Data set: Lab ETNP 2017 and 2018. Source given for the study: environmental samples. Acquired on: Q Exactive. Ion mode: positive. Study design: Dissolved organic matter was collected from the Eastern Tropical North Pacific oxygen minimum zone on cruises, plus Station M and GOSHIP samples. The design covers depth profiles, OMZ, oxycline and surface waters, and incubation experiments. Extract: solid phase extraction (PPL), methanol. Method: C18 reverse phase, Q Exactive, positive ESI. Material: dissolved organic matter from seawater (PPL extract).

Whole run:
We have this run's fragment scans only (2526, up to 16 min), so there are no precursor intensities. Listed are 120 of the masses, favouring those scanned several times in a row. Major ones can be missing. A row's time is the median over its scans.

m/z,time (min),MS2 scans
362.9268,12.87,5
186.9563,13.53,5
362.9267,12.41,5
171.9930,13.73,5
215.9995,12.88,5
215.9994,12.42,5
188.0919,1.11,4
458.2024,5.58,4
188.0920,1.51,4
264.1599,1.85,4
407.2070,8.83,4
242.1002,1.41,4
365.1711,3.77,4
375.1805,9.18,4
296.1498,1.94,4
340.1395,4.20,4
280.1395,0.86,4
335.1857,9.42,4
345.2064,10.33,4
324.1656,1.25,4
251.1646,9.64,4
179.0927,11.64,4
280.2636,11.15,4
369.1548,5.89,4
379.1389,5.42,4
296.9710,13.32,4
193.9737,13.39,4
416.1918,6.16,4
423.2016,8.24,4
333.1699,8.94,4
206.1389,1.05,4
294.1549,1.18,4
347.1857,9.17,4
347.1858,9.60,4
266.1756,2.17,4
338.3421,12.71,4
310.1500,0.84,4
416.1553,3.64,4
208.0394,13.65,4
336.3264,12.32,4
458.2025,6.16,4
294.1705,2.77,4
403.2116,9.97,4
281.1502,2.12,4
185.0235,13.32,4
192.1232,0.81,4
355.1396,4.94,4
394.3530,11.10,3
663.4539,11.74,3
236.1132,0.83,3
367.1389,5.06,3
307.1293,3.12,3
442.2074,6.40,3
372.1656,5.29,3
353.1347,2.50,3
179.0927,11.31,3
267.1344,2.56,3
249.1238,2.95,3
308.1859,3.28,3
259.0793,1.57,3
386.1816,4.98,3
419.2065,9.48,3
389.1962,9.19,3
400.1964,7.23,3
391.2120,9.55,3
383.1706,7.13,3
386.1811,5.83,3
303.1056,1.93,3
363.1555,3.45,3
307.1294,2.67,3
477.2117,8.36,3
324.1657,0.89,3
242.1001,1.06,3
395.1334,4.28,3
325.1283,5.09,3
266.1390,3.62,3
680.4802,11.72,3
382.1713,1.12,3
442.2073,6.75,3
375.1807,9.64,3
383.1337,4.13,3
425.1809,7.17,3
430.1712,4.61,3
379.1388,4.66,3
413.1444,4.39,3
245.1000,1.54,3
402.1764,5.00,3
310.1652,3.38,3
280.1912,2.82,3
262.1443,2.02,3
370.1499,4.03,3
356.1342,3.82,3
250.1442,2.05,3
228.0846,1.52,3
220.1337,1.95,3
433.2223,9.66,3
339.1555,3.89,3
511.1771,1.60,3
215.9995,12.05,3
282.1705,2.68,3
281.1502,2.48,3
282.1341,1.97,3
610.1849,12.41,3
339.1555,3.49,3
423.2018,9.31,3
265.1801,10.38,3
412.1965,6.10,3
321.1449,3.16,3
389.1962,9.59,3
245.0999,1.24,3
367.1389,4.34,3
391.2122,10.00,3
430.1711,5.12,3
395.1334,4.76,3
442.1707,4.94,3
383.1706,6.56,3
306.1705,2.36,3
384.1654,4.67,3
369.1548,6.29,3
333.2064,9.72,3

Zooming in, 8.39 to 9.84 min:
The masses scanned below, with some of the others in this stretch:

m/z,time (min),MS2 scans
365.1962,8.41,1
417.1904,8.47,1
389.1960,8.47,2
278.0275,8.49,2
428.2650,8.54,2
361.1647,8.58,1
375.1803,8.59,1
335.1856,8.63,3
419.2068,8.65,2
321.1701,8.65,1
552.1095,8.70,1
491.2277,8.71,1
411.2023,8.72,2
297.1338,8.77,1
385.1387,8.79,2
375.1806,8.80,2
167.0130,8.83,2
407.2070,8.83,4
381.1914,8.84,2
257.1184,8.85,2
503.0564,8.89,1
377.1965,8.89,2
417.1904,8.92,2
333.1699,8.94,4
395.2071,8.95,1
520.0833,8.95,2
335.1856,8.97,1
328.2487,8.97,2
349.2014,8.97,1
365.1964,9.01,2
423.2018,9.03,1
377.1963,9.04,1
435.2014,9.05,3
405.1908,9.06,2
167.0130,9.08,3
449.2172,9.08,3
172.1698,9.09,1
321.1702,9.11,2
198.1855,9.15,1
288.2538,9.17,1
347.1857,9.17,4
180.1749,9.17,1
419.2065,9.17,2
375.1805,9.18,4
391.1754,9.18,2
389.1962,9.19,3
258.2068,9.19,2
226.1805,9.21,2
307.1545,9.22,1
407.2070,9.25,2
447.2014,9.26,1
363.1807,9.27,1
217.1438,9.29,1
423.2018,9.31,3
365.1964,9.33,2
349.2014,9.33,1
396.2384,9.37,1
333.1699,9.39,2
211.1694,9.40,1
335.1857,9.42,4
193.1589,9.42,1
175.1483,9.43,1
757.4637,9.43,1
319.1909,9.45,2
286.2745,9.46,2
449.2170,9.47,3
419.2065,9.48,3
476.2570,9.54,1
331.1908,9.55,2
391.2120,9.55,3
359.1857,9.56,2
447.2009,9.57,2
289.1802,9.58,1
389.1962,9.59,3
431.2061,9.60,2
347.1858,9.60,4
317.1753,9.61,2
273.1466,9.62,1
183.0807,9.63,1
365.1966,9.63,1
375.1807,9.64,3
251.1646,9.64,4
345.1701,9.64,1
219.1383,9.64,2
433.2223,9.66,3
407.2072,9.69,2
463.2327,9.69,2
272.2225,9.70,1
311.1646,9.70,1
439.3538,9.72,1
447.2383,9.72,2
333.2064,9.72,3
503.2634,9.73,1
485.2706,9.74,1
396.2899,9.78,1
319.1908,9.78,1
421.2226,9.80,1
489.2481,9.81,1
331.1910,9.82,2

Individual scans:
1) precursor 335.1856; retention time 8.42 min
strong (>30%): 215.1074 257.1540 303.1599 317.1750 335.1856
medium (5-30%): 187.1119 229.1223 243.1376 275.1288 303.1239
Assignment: Ion formula C19H27O5+; adduct and structure open.
Peak formulas, by exact mass: m/z 335.1856 precursor | m/z 317.1750 C19H25O4+ (H2O lost) | m/z 303.1599 C18H23O4+ (CH4O lost) | m/z 275.1288 C16H19O4+ (C3H8O lost) | m/z 257.1540 C17H21O2+ (C2H6O3 lost) | m/z 243.1376 C16H19O2+ (C3H8O3 lost) | m/z 229.1223 C15H17O2+ | m/z 215.1074 C14H15O2+ | m/z 187.1119 C13H15O+

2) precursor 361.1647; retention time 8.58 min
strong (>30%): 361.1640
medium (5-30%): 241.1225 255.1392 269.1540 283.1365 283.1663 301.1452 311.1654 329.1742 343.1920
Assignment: Ion formula C20H25O6+; adduct and structure open.
Peak formulas, by exact mass: m/z 361.1640 precursor | m/z 269.1540 C18H21O2+ (C2H4O4 lost) | m/z 255.1392 C17H19O2+ | m/z 241.1225 C16H17O2+

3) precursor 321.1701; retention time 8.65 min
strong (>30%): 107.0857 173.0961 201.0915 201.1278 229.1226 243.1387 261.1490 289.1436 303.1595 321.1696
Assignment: Ion C18H25O5+, likely [M+H]+ of C18H24O5; structure open.
Peak formulas, by exact mass: m/z 321.1696 precursor | m/z 303.1595 C18H23O4+ (H2O lost) | m/z 289.1436 C17H21O4+ (CH4O lost) | m/z 261.1490 C16H21O3+ (C2H4O2 lost) | m/z 243.1387 C16H19O2+ (C2H6O3 lost) | m/z 229.1226 C15H17O2+ (C3H8O3 lost) | m/z 201.1278 C14H17O+ | m/z 201.0915 C13H13O2+ | m/z 173.0961 C12H13O+ | m/z 107.0857 C8H11+

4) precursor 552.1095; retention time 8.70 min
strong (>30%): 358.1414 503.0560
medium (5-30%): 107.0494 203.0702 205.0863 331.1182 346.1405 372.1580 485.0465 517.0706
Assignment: Small ions: 107.0494 C7H7O+. No confident formula. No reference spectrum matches.

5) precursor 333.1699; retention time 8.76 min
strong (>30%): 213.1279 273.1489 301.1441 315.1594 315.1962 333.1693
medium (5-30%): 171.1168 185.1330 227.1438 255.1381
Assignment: Ion formula C19H25O5+; adduct and structure open.
Peak formulas, by exact mass: m/z 333.1693 precursor | m/z 315.1594 C19H23O4+ (H2O lost) | m/z 301.1441 C18H21O4+ (CH4O lost) | m/z 273.1489 C17H21O3+ (C2H4O2 lost) | m/z 255.1381 C17H19O2+ (C2H6O3 lost) | m/z 227.1438 C16H19O+ | m/z 213.1279 C15H17O+ | m/z 185.1330 C14H17+ | m/z 171.1168 C13H15+

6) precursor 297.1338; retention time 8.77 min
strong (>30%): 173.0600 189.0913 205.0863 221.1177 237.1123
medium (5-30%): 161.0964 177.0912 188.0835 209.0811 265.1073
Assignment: Ion C15H21O6+, likely [M+H]+ of C15H20O6; structure open.
Peak formulas, by exact mass: m/z 265.1073 C14H17O5+ (CH4O lost) | m/z 237.1123 C13H17O4+ (C2H4O2 lost) | m/z 221.1177 C13H17O3+ (C2H4O3 lost) | m/z 209.0811 C11H13O4+ (C4H8O2 lost) | m/z 205.0863 C12H13O3+ (C3H8O3 lost) | m/z 189.0913 C12H13O2+ | m/z 188.0835 C12H12O2+• | m/z 177.0912 C11H13O2+ | m/z 161.0964 C11H13O+

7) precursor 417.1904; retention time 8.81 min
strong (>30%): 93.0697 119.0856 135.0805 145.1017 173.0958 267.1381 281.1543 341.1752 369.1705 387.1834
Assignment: Ion formula probably C23H29O7+.
Peak formulas, by exact mass: m/z 369.1705 C22H25O5+ (CH4O2 lost) | m/z 341.1752 C21H25O4+ (C2H4O3 lost) | m/z 281.1543 C19H21O2+ | m/z 267.1381 C18H19O2+ | m/z 173.0958 C12H13O+ | m/z 145.1017 C11H13+ | m/z 135.0805 C9H11O+ | m/z 119.0856 C9H11+ | m/z 93.0697 C7H9+

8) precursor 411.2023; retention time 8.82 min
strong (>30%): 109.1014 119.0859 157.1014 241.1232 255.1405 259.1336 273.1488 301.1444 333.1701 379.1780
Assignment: Ion formula probably C21H31O8+.
Peak formulas, by exact mass: m/z 333.1701 C19H25O5+ (C2H6O3 lost) | m/z 301.1444 C18H21O4+ | m/z 273.1488 C17H21O3+ | m/z 259.1336 C16H19O3+ | m/z 157.1014 C12H13+ | m/z 119.0859 C9H11+ | m/z 109.1014 C8H13+

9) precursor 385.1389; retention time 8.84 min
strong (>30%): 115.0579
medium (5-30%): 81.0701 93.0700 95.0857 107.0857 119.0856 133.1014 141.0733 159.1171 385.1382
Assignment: Small ions: 159.1171 C12H15+, 133.1014 C10H13+, 119.0856 C9H11+, 107.0857 C8H11+, 95.0857 C7H11+, 93.0700 C7H9+, 81.0701 C6H9+. Candidate ion formulas, none certain: C23H26ClOS+ 0.14. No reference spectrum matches.

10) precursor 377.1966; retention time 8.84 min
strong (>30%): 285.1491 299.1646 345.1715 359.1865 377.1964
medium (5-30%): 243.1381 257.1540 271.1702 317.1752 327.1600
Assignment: Ion C21H29O6+, likely [M+H]+ of C21H28O6; structure open.
Peak formulas, by exact mass: m/z 377.1964 precursor | m/z 359.1865 C21H27O5+ (H2O lost) | m/z 327.1600 C20H23O4+ | m/z 317.1752 C19H25O4+ (C2H4O2 lost) | m/z 299.1646 C19H23O3+ (C2H6O3 lost) | m/z 285.1491 C18H21O3+ (C3H8O3 lost) | m/z 271.1702 C18H23O2+ | m/z 257.1540 C17H21O2+ | m/z 243.1381 C16H19O2+

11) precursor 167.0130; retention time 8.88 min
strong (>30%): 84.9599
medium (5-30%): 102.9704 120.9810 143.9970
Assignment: Reads as inorganic or metal-containing ion.

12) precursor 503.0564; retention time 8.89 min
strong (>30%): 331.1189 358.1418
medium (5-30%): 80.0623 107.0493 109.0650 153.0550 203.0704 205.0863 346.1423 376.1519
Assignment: Small ions: 153.0550 C8H9O3+, 109.0650 C7H9O+, 107.0493 C7H7O+. No confident formula. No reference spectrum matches.

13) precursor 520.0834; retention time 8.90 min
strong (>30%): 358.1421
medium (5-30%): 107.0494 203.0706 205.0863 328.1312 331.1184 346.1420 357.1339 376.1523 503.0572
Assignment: Mass differences fit NH3 to 503.0572. Small ions: 107.0494 C7H7O+. No confident formula. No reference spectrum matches.

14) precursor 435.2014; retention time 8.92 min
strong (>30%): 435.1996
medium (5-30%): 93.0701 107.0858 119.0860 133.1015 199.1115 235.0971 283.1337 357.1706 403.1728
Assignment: Ion formula probably C23H31O8+.
Peak formulas, by exact mass: m/z 435.1996 precursor | m/z 357.1706 C21H25O5+ (C2H6O3 lost) | m/z 283.1337 C18H19O3+ | m/z 235.0971 C13H15O4+ | m/z 199.1115 C14H15O+ | m/z 133.1015 C10H13+ | m/z 119.0860 C9H11+ | m/z 107.0858 C8H11+ | m/z 93.0701 C7H9+
Ranked candidates for C23H30O8 [M+H]+: COC(=O)C1CC(OC(C)=O)C(=O)C2C1(C)CCC1C(O)OC(c3ccoc3)CC12C: 13% | C=C1C(=O)C23CC1C(O)C(OC(C)=O)C2C12COC(OC)C1C(C)(C)CCC2OC3=O: 3% | none of these: 84%

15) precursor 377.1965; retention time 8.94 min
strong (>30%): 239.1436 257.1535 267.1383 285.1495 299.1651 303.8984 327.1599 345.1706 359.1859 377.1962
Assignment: Ion C21H29O6+, likely [M+H]+ of C21H28O6; structure open.
Peak formulas, by exact mass: m/z 377.1962 precursor | m/z 359.1859 C21H27O5+ (H2O lost) | m/z 345.1706 C20H25O5+ (CH4O lost) | m/z 327.1599 C20H23O4+ | m/z 299.1651 C19H23O3+ (C2H6O3 lost) | m/z 285.1495 C18H21O3+ (C3H8O3 lost) | m/z 267.1383 C18H19O2+ | m/z 257.1535 C17H21O2+ | m/z 239.1436 C17H19O+

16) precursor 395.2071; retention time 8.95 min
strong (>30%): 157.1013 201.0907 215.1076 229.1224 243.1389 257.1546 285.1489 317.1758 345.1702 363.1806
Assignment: Ion C21H31O7+, likely [M+H]+ of C21H30O7; structure open.
Peak formulas, by exact mass: m/z 363.1806 C20H27O6+ (CH4O lost) | m/z 345.1702 C20H25O5+ | m/z 317.1758 C19H25O4+ (C2H6O3 lost) | m/z 285.1489 C18H21O3+ | m/z 257.1546 C17H21O2+ | m/z 243.1389 C16H19O2+ | m/z 229.1224 C15H17O2+ | m/z 215.1076 C14H15O2+ | m/z 201.0907 C13H13O2+ | m/z 157.1013 C12H13+

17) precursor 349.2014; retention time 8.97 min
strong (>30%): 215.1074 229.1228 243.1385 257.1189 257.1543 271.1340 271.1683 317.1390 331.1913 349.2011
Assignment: Ion formula C20H29O5+; adduct and structure open.
Peak formulas, by exact mass: m/z 349.2011 precursor | m/z 331.1913 C20H27O4+ (H2O lost) | m/z 271.1340 C17H19O3+ | m/z 257.1543 C17H21O2+ (C3H8O3 lost) | m/z 243.1385 C16H19O2+ | m/z 229.1228 C15H17O2+ | m/z 215.1074 C14H15O2+

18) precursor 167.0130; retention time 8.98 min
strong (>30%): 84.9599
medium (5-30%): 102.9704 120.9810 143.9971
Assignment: Reads as inorganic or metal-containing ion.

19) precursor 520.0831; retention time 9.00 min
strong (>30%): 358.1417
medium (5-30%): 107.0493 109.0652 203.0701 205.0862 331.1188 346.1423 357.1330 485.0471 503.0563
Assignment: Mass differences fit NH3 to 503.0563, H2O + NH3 to 485.0471. Small ions: 109.0652 C7H9O+, 107.0493 C7H7O+. No confident formula. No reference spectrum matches.

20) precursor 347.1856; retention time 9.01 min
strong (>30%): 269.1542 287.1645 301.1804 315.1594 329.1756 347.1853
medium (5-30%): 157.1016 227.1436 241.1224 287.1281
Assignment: Ion formula C20H27O5+; adduct and structure open.
Peak formulas, by exact mass: m/z 347.1853 precursor | m/z 329.1756 C20H25O4+ (H2O lost) | m/z 315.1594 C19H23O4+ (CH4O lost) | m/z 301.1804 C19H25O3+ (CH2O2 lost) | m/z 287.1645 C18H23O3+ (C2H4O2 lost) | m/z 287.1281 C17H19O4+ (C3H8O lost) | m/z 269.1542 C18H21O2+ (C2H6O3 lost) | m/z 241.1224 C16H17O2+ | m/z 227.1436 C16H19O+ | m/z 157.1016 C12H13+

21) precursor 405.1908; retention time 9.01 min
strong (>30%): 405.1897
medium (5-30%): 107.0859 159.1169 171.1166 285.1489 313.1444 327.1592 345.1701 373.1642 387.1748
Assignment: Ion C22H29O7+, likely [M+H]+ of C22H28O7; structure open.
Peak formulas, by exact mass: m/z 405.1897 precursor | m/z 373.1642 C21H25O6+ (CH4O lost) | m/z 345.1701 C20H25O5+ (C2H4O2 lost) | m/z 327.1592 C20H23O4+ (C2H6O3 lost) | m/z 313.1444 C19H21O4+ (C3H8O3 lost) | m/z 285.1489 C18H21O3+ | m/z 171.1166 C13H15+ | m/z 159.1169 C12H15+ | m/z 107.0859 C8H11+
Ranked candidates for C22H28O7 [M+H]+: COC(=O)C1CC(OC)C(=O)C2C1(C)CCC1C(=O)OC(c3ccoc3)CC12C: 40% | COC(=O)C(=CC1=C(C(=O)OC)C23CCCC(C)(C)C2C(OC3=O)C1=O)C(C)C: 4% | none of these: 56%

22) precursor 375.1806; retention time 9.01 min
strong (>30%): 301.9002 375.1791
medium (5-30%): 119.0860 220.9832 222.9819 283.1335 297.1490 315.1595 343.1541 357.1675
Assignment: Ion formula probably C21H27O6+.
Peak formulas, by exact mass: m/z 375.1791 precursor | m/z 343.1541 C20H23O5+ (CH4O lost) | m/z 315.1595 C19H23O4+ (C2H4O2 lost) | m/z 297.1490 C19H21O3+ (C2H6O3 lost) | m/z 283.1335 C18H19O3+ (C3H8O3 lost) | m/z 119.0860 C9H11+

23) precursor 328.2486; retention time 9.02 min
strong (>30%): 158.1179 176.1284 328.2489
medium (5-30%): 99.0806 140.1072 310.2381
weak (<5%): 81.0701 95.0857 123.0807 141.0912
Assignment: C18H33NO4, [M+H]+: CC(C)CC1NC(=O)CCCCCCCC(C)OC(=O)CC1O or an isomer (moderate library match).
Peak formulas, by exact mass: m/z 328.2489 precursor | m/z 310.2381 C18H32NO3+ (H2O lost) | m/z 176.1284 C8H18NO3+ | m/z 158.1179 C8H16NO2+ | m/z 140.1072 C8H14NO+ | m/z 123.0807 C8H11O+

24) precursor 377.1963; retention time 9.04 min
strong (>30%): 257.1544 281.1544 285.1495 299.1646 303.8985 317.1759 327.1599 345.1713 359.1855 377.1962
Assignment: Ion C21H29O6+, likely [M+H]+ of C21H28O6; structure open.
Peak formulas, by exact mass: m/z 377.1962 precursor | m/z 359.1855 C21H27O5+ (H2O lost) | m/z 345.1713 C20H25O5+ (CH4O lost) | m/z 327.1599 C20H23O4+ | m/z 317.1759 C19H25O4+ (C2H4O2 lost) | m/z 299.1646 C19H23O3+ (C2H6O3 lost) | m/z 285.1495 C18H21O3+ (C3H8O3 lost) | m/z 281.1544 C19H21O2+ | m/z 257.1544 C17H21O2+

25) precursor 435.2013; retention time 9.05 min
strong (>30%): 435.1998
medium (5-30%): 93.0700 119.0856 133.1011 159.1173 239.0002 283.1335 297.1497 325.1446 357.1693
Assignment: Ion C23H31O8+, likely [M+H]+ of C23H30O8; structure open.
Peak formulas, by exact mass: m/z 435.1998 precursor | m/z 357.1693 C21H25O5+ (C2H6O3 lost) | m/z 325.1446 C20H21O4+ | m/z 297.1497 C19H21O3+ | m/z 283.1335 C18H19O3+ | m/z 159.1173 C12H15+ | m/z 133.1011 C10H13+ | m/z 119.0856 C9H11+ | m/z 93.0700 C7H9+

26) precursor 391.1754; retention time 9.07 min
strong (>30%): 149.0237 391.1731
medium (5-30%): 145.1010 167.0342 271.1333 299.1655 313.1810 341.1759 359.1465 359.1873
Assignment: Ion C21H27O7+, likely [M+H]+ of C21H26O7; structure open.
Peak formulas, by exact mass: m/z 391.1731 precursor | m/z 313.1810 C20H25O3+ (CH2O4 lost) | m/z 299.1655 C19H23O3+ (C2H4O4 lost) | m/z 271.1333 C17H19O3+ | m/z 167.0342 C8H7O4+ | m/z 149.0237 C8H5O3+ | m/z 145.1010 C11H13+

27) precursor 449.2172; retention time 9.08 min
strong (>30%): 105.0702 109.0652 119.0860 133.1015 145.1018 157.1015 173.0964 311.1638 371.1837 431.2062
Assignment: Ion C24H33O8+, likely [M+H]+ of C24H32O8; structure open.
Peak formulas, by exact mass: m/z 431.2062 C24H31O7+ (H2O lost) | m/z 311.1638 C20H23O3+ | m/z 173.0964 C12H13O+ | m/z 157.1015 C12H13+ | m/z 145.1018 C11H13+ | m/z 133.1015 C10H13+ | m/z 119.0860 C9H11+ | m/z 109.0652 C7H9O+ | m/z 105.0702 C8H9+

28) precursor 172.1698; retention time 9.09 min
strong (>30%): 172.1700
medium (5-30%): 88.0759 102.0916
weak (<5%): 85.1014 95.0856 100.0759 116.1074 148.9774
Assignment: Ion C10H22NO+, likely [M+H]+ of C10H21NO; structure open.
Peak formulas, by exact mass: m/z 172.1700 precursor | m/z 116.1074 C6H14NO+ (C4H8 lost) | m/z 102.0916 C5H12NO+ (C5H10 lost) | m/z 100.0759 C5H10NO+ (C5H12 lost) | m/z 95.0856 C7H11+ | m/z 88.0759 C4H10NO+ (C6H12 lost) | m/z 85.1014 C6H13+ (C4H9NO lost)
Ranked candidates for C10H21NO [M+H]+: Decanamide, CCCCCCCCCC(N)=O: 12% | N,N-Dimethyloctanamide, CCCCCCCC(=O)N(C)C: 7% | none of these: 81%

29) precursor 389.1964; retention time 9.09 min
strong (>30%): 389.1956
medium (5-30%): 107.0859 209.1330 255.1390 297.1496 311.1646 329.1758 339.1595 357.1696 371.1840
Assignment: Ion formula C22H29O6+; adduct and structure open.
Peak formulas, by exact mass: m/z 389.1956 precursor | m/z 357.1696 C21H25O5+ (CH4O lost) | m/z 339.1595 C21H23O4+ | m/z 329.1758 C20H25O4+ (C2H4O2 lost) | m/z 311.1646 C20H23O3+ (C2H6O3 lost) | m/z 297.1496 C19H21O3+ (C3H8O3 lost) | m/z 255.1390 C17H19O2+ | m/z 209.1330 C16H17+ | m/z 107.0859 C8H11+

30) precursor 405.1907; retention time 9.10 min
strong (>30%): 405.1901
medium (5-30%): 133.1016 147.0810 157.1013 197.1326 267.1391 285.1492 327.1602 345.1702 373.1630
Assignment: Ion formula C22H29O7+; adduct and structure open.
Peak formulas, by exact mass: m/z 405.1901 precursor | m/z 345.1702 C20H25O5+ (C2H4O2 lost) | m/z 327.1602 C20H23O4+ (C2H6O3 lost) | m/z 285.1492 C18H21O3+ | m/z 267.1391 C18H19O2+ | m/z 197.1326 C15H17+ | m/z 157.1013 C12H13+ | m/z 147.0810 C10H11O+ | m/z 133.1016 C10H13+

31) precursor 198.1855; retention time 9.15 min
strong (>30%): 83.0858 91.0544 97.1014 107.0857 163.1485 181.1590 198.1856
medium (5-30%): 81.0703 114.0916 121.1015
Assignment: Ion formula C12H24NO+; adduct and structure open.
Peak formulas, by exact mass: m/z 198.1856 precursor | m/z 181.1590 C12H21O+ (NH3 lost) | m/z 163.1485 C12H19+ (H2O + NH3 lost) | m/z 121.1015 C9H13+ | m/z 114.0916 C6H12NO+ (C6H12 lost) | m/z 107.0857 C8H11+ | m/z 97.1014 C7H13+ | m/z 91.0544 C7H7+ | m/z 83.0858 C6H11+ | m/z 81.0703 C6H9+

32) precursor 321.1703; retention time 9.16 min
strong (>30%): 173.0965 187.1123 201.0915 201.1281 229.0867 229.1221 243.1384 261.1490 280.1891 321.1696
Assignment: Ion formula C18H25O5+; adduct and structure open.
Peak formulas, by exact mass: m/z 321.1696 precursor | m/z 261.1490 C16H21O3+ (C2H4O2 lost) | m/z 243.1384 C16H19O2+ (C2H6O3 lost) | m/z 229.1221 C15H17O2+ (C3H8O3 lost) | m/z 201.1281 C14H17O+ | m/z 201.0915 C13H13O2+ | m/z 187.1123 C13H15O+ | m/z 173.0965 C12H13O+

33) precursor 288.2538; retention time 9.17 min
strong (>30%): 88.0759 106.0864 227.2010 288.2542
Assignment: Lauryl diethanolamide, C16H33NO3, [M+H]+, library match (level 2). SMILES O=C(CCCCCCCCCCC)N(CCO)CCO The spectrum does not place double bonds or branches. (Lipids and lipid-like molecules > Fatty Acyls).
Peak formulas, by exact mass: m/z 288.2542 precursor | m/z 227.2010 C14H27O2+ (C2H7NO lost) | m/z 106.0864 C4H12NO2+ | m/z 88.0759 C4H10NO+

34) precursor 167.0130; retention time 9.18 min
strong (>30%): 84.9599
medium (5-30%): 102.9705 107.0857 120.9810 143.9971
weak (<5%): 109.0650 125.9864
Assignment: Reads as inorganic or metal-containing ion.

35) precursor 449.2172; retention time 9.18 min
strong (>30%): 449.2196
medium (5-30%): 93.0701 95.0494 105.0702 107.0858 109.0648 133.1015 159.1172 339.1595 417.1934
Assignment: Ion C24H33O8+, likely [M+H]+ of C24H32O8; structure open.
Peak formulas, by exact mass: m/z 449.2196 precursor | m/z 339.1595 C21H23O4+ | m/z 159.1172 C12H15+ | m/z 133.1015 C10H13+ | m/z 109.0648 C7H9O+ | m/z 107.0858 C8H11+ | m/z 105.0702 C8H9+ | m/z 95.0494 C6H7O+ | m/z 93.0701 C7H9+

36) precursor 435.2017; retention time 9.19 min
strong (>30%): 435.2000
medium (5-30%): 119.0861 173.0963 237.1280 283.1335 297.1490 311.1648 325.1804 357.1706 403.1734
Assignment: Ion formula probably C23H31O8+.
Peak formulas, by exact mass: m/z 435.2000 precursor | m/z 357.1706 C21H25O5+ (C2H6O3 lost) | m/z 325.1804 C21H25O3+ | m/z 311.1648 C20H23O3+ | m/z 297.1490 C19H21O3+ | m/z 283.1335 C18H19O3+ | m/z 237.1280 C17H17O+ | m/z 173.0963 C12H13O+ | m/z 119.0861 C9H11+

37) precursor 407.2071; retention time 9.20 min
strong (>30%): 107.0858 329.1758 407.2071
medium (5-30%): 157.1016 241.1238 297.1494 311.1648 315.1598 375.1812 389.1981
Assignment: Ion C22H31O7+, likely [M+H]+ of C22H30O7; structure open.
Peak formulas, by exact mass: m/z 407.2071 precursor | m/z 375.1812 C21H27O6+ (CH4O lost) | m/z 329.1758 C20H25O4+ (C2H6O3 lost) | m/z 315.1598 C19H23O4+ (C3H8O3 lost) | m/z 311.1648 C20H23O3+ | m/z 297.1494 C19H21O3+ | m/z 157.1016 C12H13+ | m/z 107.0858 C8H11+

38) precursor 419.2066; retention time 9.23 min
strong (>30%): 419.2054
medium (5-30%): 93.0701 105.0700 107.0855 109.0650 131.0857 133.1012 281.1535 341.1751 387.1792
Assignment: Ion formula C23H31O7+; adduct and structure open.
Peak formulas, by exact mass: m/z 419.2054 precursor | m/z 341.1751 C21H25O4+ (C2H6O3 lost) | m/z 281.1535 C19H21O2+ | m/z 133.1012 C10H13+ | m/z 131.0857 C10H11+ | m/z 109.0650 C7H9O+ | m/z 107.0855 C8H11+ | m/z 105.0700 C8H9+ | m/z 93.0701 C7H9+

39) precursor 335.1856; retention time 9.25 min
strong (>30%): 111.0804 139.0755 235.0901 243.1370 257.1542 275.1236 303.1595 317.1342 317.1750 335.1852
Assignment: Ion formula probably C19H27O5+.
Peak formulas, by exact mass: m/z 335.1852 precursor | m/z 317.1750 C19H25O4+ (H2O lost) | m/z 303.1595 C18H23O4+ (CH4O lost) | m/z 257.1542 C17H21O2+ (C2H6O3 lost) | m/z 139.0755 C8H11O2+ | m/z 111.0804 C7H11O+

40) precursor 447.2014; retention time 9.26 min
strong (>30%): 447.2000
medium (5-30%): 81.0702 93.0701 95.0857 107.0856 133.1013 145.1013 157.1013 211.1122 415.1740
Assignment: Ion formula probably C24H31O8+.
Peak formulas, by exact mass: m/z 447.2000 precursor | m/z 211.1122 C15H15O+ | m/z 157.1013 C12H13+ | m/z 145.1013 C11H13+ | m/z 133.1013 C10H13+ | m/z 107.0856 C8H11+ | m/z 95.0857 C7H11+ | m/z 93.0701 C7H9+ | m/z 81.0702 C6H9+

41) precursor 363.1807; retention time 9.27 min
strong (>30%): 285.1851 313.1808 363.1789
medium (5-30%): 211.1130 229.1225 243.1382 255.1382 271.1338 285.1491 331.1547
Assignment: Ion C20H27O6+, likely [M+H]+ of C20H26O6; structure open.
Peak formulas, by exact mass: m/z 363.1789 precursor | m/z 331.1547 C19H23O5+ (CH4O lost) | m/z 285.1851 C19H25O2+ (CH2O4 lost) | m/z 285.1491 C18H21O3+ (C2H6O3 lost) | m/z 271.1338 C17H19O3+ (C3H8O3 lost) | m/z 255.1382 C17H19O2+ | m/z 243.1382 C16H19O2+ | m/z 229.1225 C15H17O2+ | m/z 211.1130 C15H15O+

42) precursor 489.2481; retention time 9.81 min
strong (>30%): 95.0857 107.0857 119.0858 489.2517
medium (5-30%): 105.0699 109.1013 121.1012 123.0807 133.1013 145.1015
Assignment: Ion formula C27H37O8+; adduct and structure open.
Peak formulas, by exact mass: m/z 489.2517 precursor | m/z 145.1015 C11H13+ | m/z 133.1013 C10H13+ | m/z 123.0807 C8H11O+ | m/z 121.1012 C9H13+ | m/z 119.0858 C9H11+ | m/z 109.1013 C8H13+ | m/z 107.0857 C8H11+ | m/z 105.0699 C8H9+ | m/z 95.0857 C7H11+

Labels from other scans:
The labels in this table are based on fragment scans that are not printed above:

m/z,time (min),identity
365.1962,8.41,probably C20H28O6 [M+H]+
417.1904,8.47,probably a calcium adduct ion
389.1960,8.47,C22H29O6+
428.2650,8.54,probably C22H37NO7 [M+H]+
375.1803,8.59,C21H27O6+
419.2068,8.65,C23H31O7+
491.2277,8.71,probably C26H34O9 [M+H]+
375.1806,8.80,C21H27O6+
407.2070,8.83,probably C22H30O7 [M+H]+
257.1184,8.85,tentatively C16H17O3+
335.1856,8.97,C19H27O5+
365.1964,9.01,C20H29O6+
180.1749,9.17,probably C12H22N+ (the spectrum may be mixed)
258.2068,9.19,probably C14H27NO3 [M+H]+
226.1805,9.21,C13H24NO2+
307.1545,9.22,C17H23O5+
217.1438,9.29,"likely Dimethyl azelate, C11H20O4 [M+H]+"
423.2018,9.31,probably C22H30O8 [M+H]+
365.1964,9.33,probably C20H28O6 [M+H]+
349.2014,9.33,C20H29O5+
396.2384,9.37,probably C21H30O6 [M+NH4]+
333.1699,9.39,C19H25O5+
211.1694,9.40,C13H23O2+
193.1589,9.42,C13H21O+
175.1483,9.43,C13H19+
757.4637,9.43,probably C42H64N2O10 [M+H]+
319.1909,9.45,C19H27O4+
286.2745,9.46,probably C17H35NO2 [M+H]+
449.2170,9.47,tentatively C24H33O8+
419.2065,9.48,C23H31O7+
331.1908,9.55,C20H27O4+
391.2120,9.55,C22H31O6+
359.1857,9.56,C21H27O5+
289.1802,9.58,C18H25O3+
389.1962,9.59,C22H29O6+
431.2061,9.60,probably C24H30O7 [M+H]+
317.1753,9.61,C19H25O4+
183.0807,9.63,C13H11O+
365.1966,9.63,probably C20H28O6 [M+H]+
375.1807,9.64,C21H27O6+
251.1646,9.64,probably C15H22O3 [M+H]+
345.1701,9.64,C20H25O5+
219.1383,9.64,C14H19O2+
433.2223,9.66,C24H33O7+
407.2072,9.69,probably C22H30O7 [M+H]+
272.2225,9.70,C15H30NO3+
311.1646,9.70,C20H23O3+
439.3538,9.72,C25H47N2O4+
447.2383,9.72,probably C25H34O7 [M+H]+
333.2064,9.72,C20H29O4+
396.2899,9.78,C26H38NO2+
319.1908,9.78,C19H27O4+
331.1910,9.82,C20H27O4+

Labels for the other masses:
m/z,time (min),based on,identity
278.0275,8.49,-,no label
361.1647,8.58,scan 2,C20H25O6+
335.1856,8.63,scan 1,C19H27O5+
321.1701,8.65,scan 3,probably C18H24O5 [M+H]+
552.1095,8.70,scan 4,no label
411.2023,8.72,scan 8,tentatively C21H31O8+
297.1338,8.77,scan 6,probably C15H20O6 [M+H]+
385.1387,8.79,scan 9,no label
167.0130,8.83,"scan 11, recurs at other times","probably an inorganic or metal-containing ion (perhaps background, or a peak's tail)"
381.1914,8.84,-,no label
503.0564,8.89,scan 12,no label
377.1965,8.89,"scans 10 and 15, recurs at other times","probably C21H28O6 [M+H]+ (perhaps background, or a peak's tail)"
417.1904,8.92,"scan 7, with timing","tentatively C23H29O7+, though it may just be [M+Na]+ of the molecule that gives 395.2071 (C21H30O7)"
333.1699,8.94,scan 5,C19H25O5+
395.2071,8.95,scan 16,probably C21H30O7 [M+H]+
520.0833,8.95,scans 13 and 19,no label
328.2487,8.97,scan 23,"tentatively CC(C)CC1NC(=O)CCCCCCCC(C)OC(=O)CC1O or an isomer, C18H33NO4 [M+H]+"
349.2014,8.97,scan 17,C20H29O5+
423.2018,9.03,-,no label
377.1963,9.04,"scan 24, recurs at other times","probably C21H28O6 [M+H]+ (perhaps background, or a peak's tail)"
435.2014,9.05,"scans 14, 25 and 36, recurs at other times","probably C23H30O8 [M+H]+ (perhaps background, or a peak's tail)"
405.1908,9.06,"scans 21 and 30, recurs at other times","probably C22H28O7 [M+H]+ (perhaps background, or a peak's tail)"
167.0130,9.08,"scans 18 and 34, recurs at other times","probably an inorganic or metal-containing ion (perhaps background, or a peak's tail)"
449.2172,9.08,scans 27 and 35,probably C24H32O8 [M+H]+
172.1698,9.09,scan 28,probably C10H21NO [M+H]+
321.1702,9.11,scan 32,C18H25O5+
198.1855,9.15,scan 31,C12H24NO+
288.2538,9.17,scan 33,"putatively Lauryl diethanolamide or an isomer, C16H33NO3 [M+H]+, usually a lab contaminant"
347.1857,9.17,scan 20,C20H27O5+
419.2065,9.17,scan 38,C23H31O7+
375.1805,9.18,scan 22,tentatively C21H27O6+
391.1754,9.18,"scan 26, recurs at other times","probably C21H26O7 [M+H]+ (perhaps background, or a peak's tail)"
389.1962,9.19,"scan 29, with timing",probably [M+H-H2O]+ of the molecule that gives 407.2070 (C22H30O7)
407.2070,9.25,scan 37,probably C22H30O7 [M+H]+
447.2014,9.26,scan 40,tentatively C24H31O8+
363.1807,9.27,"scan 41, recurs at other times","probably C20H26O6 [M+H]+ (perhaps background, or a peak's tail)"
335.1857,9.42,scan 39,tentatively C19H27O5+
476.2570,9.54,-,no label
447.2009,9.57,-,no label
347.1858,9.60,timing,probably [M+H-H2O]+ of the molecule that gives 365.1966 (C20H28O6)
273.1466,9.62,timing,probably [M+Na]+ of the molecule that gives 251.1646 (C15H22O3)
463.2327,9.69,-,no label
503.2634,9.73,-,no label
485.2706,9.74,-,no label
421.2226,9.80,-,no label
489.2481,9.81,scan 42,C27H37O8+

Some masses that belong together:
- At 9.25 min, 2 masses probably come from one molecule, C22H30O7: 407.2070 [M+H]+ and 389.1962 [M+H-H2O]+.
- At 9.63 min, 2 masses probably come from one molecule, C20H28O6: 365.1966 [M+H]+ and 347.1858 [M+H-H2O]+.
- At 9.64 min, 2 masses probably come from one molecule, C15H22O3: 251.1646 [M+H]+ and 273.1466 [M+Na]+.